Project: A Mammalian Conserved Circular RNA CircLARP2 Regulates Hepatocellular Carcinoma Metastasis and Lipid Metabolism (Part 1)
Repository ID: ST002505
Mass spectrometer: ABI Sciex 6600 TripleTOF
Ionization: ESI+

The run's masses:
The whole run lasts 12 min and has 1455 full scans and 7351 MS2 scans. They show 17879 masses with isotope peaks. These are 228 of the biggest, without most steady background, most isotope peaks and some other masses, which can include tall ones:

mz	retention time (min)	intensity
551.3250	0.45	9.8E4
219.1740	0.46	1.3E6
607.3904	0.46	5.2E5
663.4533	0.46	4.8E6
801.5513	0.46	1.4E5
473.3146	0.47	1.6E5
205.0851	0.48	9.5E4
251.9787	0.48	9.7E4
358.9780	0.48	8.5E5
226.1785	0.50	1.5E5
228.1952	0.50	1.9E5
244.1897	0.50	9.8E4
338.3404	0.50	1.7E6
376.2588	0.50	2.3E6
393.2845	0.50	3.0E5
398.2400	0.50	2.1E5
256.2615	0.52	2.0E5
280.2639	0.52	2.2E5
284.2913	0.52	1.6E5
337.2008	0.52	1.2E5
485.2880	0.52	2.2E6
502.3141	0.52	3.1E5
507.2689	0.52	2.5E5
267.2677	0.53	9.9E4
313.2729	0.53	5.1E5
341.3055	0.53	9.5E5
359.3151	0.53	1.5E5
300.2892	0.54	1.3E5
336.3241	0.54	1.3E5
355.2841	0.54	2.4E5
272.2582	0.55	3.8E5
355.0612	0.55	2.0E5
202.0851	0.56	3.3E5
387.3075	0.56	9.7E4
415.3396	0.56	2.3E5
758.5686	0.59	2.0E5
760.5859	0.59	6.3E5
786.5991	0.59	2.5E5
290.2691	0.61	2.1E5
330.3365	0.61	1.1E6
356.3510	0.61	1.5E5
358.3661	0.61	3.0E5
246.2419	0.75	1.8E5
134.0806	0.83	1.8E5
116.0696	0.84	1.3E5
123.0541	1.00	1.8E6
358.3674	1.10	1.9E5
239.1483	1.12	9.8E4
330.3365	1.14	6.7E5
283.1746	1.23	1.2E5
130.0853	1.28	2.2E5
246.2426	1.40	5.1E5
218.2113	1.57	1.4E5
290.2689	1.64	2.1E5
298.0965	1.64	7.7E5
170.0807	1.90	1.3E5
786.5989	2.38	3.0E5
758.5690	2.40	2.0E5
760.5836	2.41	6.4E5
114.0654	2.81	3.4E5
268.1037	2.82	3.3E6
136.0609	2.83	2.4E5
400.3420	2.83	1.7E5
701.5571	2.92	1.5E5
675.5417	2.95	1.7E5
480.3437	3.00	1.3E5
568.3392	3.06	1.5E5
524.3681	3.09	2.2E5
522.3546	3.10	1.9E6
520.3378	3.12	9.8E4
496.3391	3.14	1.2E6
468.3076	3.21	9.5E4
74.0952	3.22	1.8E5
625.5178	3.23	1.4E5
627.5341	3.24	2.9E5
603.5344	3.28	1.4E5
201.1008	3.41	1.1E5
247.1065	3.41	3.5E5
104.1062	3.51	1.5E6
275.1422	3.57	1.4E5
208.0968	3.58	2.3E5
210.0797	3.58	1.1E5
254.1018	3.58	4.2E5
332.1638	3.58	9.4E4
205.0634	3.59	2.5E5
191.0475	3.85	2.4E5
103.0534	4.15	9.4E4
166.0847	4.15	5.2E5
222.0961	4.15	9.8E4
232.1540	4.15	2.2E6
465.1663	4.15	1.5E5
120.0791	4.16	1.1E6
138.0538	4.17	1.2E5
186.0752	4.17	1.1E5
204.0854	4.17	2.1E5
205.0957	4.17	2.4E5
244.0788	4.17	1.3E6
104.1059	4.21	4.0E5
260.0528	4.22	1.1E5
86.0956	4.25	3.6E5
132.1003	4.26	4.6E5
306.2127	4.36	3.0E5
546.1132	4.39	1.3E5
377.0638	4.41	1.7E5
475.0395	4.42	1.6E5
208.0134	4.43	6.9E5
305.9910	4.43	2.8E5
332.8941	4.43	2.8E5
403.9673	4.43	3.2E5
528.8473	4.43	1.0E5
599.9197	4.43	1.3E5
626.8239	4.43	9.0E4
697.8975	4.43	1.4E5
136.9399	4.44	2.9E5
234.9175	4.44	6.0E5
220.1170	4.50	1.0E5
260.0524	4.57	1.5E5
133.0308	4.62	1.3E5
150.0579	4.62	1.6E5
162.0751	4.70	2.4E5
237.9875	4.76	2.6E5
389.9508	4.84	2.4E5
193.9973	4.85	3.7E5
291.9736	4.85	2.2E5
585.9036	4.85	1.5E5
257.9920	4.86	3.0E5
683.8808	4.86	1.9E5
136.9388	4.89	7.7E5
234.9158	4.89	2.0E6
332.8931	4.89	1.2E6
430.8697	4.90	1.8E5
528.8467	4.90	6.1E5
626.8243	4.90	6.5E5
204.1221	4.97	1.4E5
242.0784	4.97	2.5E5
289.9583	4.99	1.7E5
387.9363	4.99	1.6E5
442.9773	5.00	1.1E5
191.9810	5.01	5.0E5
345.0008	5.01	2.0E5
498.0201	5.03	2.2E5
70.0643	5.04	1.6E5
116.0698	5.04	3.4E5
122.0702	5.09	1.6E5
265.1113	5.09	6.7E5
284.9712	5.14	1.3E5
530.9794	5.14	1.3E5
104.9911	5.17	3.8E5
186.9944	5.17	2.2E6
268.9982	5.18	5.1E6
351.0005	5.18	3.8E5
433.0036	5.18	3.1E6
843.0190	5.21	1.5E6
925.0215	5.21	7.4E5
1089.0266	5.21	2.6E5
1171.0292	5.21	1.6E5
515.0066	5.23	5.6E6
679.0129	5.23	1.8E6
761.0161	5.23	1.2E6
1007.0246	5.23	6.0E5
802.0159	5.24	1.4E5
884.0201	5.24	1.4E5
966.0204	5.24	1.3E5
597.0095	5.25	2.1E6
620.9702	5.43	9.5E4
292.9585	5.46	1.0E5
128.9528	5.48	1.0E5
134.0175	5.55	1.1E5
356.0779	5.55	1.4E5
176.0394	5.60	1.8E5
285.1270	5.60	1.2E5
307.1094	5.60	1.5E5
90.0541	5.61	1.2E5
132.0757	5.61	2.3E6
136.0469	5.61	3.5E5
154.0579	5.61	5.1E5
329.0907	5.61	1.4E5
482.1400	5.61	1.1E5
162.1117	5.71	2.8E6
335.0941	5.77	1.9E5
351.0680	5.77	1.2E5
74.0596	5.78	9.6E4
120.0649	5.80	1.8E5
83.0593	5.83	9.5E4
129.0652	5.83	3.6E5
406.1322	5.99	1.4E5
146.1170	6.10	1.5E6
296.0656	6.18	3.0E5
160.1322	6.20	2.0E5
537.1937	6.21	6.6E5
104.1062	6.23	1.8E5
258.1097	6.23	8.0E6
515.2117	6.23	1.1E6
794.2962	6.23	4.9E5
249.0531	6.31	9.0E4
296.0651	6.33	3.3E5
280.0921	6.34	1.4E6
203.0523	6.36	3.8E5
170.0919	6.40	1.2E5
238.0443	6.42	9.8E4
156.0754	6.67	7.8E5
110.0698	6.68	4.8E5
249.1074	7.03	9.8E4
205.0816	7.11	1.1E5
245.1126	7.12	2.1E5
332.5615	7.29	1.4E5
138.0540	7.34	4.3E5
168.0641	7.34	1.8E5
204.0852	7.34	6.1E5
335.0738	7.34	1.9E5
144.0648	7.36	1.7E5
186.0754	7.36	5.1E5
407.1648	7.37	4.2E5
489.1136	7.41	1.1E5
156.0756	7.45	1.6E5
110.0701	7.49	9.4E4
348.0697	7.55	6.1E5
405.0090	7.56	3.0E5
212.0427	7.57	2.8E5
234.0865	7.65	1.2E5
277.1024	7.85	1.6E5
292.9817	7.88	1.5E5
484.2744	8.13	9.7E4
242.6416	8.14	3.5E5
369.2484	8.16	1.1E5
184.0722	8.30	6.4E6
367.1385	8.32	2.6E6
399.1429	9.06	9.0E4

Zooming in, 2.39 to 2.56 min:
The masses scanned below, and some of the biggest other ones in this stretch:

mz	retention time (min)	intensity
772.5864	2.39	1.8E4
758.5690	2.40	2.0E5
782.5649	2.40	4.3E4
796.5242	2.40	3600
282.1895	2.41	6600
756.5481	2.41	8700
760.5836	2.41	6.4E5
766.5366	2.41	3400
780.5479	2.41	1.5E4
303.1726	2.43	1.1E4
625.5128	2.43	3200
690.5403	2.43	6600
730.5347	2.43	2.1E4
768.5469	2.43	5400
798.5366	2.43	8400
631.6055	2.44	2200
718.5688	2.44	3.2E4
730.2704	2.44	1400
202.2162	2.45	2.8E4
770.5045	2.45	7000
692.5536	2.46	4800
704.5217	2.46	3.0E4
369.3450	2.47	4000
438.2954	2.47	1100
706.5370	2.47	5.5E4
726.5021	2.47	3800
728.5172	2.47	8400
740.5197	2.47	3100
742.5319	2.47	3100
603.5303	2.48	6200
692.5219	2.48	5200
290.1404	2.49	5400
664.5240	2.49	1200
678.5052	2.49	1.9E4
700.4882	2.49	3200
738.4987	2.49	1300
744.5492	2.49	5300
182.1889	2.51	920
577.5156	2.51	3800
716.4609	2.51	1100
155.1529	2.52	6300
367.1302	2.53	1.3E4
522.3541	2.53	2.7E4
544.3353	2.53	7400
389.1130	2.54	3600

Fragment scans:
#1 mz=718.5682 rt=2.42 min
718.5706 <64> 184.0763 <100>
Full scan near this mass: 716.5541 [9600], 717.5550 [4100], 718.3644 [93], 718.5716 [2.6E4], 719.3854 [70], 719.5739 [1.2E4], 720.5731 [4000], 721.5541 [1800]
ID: Likely formula C40H80NO7P ([M+H]+, ion C40H81NO7P+). Estimated probability 0.99. Class: Glycerophospholipids.
Fragment ions: 184.0763 = C12H10NO+ | 718.5706 = C40H81NO7P+ (precursor)

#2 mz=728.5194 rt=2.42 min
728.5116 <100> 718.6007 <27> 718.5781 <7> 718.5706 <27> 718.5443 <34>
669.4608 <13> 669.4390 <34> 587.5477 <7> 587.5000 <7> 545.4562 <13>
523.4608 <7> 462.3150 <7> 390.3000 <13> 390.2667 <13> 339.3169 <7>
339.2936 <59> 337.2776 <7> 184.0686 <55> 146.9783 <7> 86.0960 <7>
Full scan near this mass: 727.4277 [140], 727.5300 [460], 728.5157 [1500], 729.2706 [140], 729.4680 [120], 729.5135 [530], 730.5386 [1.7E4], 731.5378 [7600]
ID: Losses from the precursor: C2H8NO4P to 587.5000. Small ions: 86.0960 C5H12N+.

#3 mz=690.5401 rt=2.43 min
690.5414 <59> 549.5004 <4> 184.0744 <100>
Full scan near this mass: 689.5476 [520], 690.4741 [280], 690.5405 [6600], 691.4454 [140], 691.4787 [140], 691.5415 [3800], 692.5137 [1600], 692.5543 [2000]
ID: Lipid: PC O-30:1 (C38H76NO7P, [M+H]+).

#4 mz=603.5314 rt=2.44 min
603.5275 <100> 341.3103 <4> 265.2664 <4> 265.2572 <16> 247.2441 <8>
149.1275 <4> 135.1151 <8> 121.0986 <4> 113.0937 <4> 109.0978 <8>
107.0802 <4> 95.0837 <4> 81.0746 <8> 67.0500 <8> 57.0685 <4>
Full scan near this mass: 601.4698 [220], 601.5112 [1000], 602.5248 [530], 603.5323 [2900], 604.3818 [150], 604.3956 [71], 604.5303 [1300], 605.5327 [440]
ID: The ion is C39H71O4+. A better scan would help confirm this.

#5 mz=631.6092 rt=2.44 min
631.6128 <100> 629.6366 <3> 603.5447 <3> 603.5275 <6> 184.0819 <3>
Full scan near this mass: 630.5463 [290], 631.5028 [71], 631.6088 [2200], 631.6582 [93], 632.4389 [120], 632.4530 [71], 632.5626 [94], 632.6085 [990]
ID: Reads as inorganic or metal-containing ion. Estimated probability 0.65.

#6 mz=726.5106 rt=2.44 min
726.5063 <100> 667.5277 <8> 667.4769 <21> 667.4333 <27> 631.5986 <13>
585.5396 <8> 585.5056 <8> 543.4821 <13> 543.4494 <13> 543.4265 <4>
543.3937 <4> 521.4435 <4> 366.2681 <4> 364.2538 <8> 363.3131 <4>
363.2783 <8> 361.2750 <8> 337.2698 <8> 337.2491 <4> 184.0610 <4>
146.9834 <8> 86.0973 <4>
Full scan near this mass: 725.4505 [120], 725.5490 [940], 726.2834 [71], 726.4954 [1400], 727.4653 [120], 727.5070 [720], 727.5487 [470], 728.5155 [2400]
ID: Tentatively the lipid PC 30:1 (C38H74NO8P, [M+Na]+). A better scan would help confirm this. Estimated probability 0.68.
Fragment ions: 86.0973 = C5H12N+ | 146.9834 = C4H4O4P+ | 184.0610 = C8H10NO4+ | 361.2750 = C23H37O3+ | 667.4333 = C35H65NaO8P+ (loss of C3H9N) | 726.5063 = C38H74NNaO8P+ (precursor)

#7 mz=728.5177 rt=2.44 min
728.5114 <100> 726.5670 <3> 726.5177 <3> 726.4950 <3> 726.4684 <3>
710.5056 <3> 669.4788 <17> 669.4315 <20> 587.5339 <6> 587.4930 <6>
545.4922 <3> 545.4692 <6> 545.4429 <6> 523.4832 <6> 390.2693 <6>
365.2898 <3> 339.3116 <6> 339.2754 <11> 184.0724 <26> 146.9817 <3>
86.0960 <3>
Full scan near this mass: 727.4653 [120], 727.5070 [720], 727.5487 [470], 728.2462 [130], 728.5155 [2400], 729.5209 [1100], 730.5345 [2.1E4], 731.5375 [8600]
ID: Ion formula probably C38H76NNaO8P+. Estimated probability 0.79. Class: Glycerophospholipids. Another ion of the same compound would help confirm this.
Fragment ions: 86.0960 = C5H12N+ | 146.9817 = C2H5NaO4P+ | 587.5339 = C37H72NaO3+ | 710.5056 = C38H74NNaO7P+ (loss of H2O) | 728.5114 = C38H76NNaO8P+ (precursor)

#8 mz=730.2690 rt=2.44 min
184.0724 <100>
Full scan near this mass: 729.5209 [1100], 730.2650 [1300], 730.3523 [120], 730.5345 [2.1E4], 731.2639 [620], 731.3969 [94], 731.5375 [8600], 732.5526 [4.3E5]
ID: Ranked ion formulas (unconfirmed): C36H44NO15+ 0.22. The spectrum may be mixed.

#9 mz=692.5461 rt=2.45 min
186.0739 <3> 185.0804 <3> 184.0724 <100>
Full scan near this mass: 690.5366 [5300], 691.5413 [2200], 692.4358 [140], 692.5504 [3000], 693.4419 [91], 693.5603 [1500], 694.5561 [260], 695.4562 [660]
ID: The ion is C38H77NO7P+. Estimated probability 0.94. Class: Glycerophospholipids. The selected precursor is its M+2 isotope peak.

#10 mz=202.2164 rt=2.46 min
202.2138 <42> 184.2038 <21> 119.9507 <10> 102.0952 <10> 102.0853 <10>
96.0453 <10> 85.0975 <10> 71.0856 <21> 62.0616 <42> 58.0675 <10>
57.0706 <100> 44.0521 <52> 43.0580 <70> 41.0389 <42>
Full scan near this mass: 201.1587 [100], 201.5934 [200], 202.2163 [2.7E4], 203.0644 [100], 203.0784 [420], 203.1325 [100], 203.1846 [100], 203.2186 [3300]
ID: The ion is C12H28NO+. A better scan would help confirm this.

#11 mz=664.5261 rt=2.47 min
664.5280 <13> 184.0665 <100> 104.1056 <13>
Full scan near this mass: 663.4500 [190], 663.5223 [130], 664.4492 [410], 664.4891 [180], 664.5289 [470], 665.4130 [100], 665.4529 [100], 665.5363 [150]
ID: Ion formula probably C36H75NO7P+. A better scan would help confirm this. The spectrum may be mixed.

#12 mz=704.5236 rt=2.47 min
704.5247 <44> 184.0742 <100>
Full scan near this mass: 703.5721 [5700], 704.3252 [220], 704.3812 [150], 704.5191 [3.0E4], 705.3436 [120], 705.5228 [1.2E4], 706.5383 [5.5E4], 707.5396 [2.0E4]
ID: Elutes with scan 6, and the two masses fit one molecule, C38H74NO8P, as [M+Na]+ there and [M+H]+ here. [M+H]+ of PC 30:1, C38H74NO8P. A better scan would help confirm this. Estimated probability 0.91.

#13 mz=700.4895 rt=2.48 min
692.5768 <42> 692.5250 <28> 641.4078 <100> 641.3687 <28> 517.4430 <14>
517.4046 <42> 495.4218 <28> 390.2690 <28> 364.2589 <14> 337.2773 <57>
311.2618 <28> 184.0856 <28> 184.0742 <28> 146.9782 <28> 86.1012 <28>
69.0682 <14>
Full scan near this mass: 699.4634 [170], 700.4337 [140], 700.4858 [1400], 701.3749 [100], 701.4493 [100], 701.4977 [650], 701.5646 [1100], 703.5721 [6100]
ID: The ion is C36H72NNaO8P+. Another ion of the same compound would help confirm this.

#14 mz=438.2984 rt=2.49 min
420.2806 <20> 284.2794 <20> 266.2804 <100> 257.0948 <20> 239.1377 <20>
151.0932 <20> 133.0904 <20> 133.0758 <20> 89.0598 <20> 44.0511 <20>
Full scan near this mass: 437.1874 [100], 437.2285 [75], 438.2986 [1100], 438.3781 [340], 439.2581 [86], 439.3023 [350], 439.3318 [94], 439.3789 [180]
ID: Ion formula probably C21H45NO6P+. A better scan would help confirm this.

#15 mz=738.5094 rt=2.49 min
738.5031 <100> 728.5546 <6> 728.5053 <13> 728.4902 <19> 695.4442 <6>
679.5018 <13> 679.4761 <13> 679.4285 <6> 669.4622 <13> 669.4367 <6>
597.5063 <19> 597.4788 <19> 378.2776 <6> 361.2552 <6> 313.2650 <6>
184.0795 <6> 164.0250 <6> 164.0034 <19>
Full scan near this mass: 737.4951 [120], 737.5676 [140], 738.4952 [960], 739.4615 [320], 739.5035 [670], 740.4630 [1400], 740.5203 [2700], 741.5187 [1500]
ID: Ion formula probably C41H73NO8P+. A better scan would help confirm this.

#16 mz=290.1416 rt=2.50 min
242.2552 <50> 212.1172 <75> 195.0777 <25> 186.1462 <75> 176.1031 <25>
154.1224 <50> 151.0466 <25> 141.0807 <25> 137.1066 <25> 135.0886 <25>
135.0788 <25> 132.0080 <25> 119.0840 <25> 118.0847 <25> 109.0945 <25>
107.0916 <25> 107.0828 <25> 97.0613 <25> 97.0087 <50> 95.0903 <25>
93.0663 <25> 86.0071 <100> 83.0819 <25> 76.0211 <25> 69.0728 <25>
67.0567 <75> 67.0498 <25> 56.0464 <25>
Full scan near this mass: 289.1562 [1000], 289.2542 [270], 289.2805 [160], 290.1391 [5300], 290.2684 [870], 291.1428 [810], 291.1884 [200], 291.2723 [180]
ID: Small ions: 118.0847 C5H12NO2+.

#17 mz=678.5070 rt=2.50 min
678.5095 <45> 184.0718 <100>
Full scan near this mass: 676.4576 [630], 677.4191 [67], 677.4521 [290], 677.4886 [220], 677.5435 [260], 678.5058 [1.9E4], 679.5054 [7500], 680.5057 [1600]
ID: Appears at about the same time as scan 13, and the two masses fit one molecule, C36H72NO8P, as [M+Na]+ there and [M+H]+ here. The ion is then C36H73NO8P+.
Fragment ions: 184.0718 = C5H15NO4P+ | 678.5095 = C36H73NO8P+ (precursor)

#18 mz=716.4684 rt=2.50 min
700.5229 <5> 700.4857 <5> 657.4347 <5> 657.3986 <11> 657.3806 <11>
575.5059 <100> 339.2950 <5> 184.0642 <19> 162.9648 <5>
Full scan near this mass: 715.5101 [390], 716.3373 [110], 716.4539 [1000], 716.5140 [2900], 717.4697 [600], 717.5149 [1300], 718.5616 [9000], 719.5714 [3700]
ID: Elutes with scan 17, and together they fit one molecule, C36H72NO8P, as [M+H]+ there and [M+K]+ here. So this ion is probably C36H72KNO8P+.

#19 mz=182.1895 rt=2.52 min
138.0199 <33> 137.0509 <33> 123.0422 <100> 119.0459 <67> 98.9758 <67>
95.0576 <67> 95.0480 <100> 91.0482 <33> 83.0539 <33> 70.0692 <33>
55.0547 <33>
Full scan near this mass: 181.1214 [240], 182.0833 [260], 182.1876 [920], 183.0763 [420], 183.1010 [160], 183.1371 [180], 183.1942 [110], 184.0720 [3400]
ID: Ion formula probably C12H24N+. Some main peaks are unassigned, so the spectrum may be mixed.

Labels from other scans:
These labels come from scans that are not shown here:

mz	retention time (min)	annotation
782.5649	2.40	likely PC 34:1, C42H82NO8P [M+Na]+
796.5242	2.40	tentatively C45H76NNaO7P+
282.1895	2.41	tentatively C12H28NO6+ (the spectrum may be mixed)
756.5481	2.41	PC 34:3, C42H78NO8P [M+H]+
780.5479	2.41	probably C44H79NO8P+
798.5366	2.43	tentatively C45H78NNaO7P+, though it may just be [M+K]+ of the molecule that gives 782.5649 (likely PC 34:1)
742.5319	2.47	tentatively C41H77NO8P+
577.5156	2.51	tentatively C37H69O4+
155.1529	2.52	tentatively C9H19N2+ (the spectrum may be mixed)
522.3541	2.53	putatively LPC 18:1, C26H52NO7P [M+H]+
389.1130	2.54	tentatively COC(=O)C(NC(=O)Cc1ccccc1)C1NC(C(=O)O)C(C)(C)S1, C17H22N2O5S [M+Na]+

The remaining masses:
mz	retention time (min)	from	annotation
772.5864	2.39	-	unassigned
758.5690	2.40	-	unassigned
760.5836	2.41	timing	probably [M+H]+ of the molecule that gives 782.5649 (likely PC 34:1)
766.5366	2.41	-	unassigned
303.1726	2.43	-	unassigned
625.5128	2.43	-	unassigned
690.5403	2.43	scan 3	PC O-30:1, C38H76NO7P [M+H]+
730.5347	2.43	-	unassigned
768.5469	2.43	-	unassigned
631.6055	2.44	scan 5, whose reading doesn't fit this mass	unassigned
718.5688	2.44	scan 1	probably C40H80NO7P [M+H]+
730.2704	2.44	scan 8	unassigned
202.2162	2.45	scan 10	probably C12H28NO+
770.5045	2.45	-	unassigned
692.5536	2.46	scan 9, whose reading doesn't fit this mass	unassigned
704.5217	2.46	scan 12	likely PC 30:1, C38H74NO8P [M+H]+
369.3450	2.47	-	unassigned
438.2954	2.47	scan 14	tentatively C21H45NO6P+
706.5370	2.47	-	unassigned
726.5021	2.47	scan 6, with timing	probably [M+Na]+ of the molecule that gives 704.5217 (likely PC 30:1)
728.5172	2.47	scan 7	tentatively C38H76NNaO8P+
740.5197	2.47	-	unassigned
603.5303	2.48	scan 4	probably C39H71O4+
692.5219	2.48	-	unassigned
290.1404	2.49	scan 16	unassigned
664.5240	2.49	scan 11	tentatively C36H75NO7P+ (the spectrum may be mixed)
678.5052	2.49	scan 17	probably C36H72NO8P [M+H]+
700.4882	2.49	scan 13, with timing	probably [M+Na]+ of the molecule that gives 678.5052 (C36H72NO8P)
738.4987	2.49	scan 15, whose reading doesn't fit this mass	unassigned
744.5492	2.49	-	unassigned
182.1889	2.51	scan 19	tentatively C12H24N+ (the spectrum may be mixed)
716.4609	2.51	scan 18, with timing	probably [M+K]+ of the molecule that gives 678.5052 (C36H72NO8P)
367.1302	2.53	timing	probably [M+H]+ of the molecule that gives 389.1130 (C17H22N2O5S)
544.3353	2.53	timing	probably [M+Na]+ of the molecule that gives 522.3541 (putatively LPC 18:1)

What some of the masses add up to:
- At 2.40 min, 2 masses probably come from one molecule, likely PC 34:1 (C42H82NO8P): 782.5649 [M+Na]+ and 760.5836 [M+H]+.
- At 2.46 min, 2 masses probably come from one molecule, likely PC 30:1 (C38H74NO8P): 704.5217 [M+H]+ and 726.5021 [M+Na]+.
- At 2.49 min, 3 masses probably come from one molecule, C36H72NO8P: 678.5052 [M+H]+, 700.4882 [M+Na]+ and 716.4609 [M+K]+.
- At 2.53 min, 2 masses probably come from one molecule, putatively LPC 18:1 (C26H52NO7P): 522.3541 [M+H]+ and 544.3353 [M+Na]+.
- At 2.54 min, 2 masses probably come from one molecule, tentatively COC(=O)C(NC(=O)Cc1ccccc1)C1NC(C(=O)O)C(C)(C)S1 (C17H22N2O5S): 389.1130 [M+Na]+ and 367.1302 [M+H]+.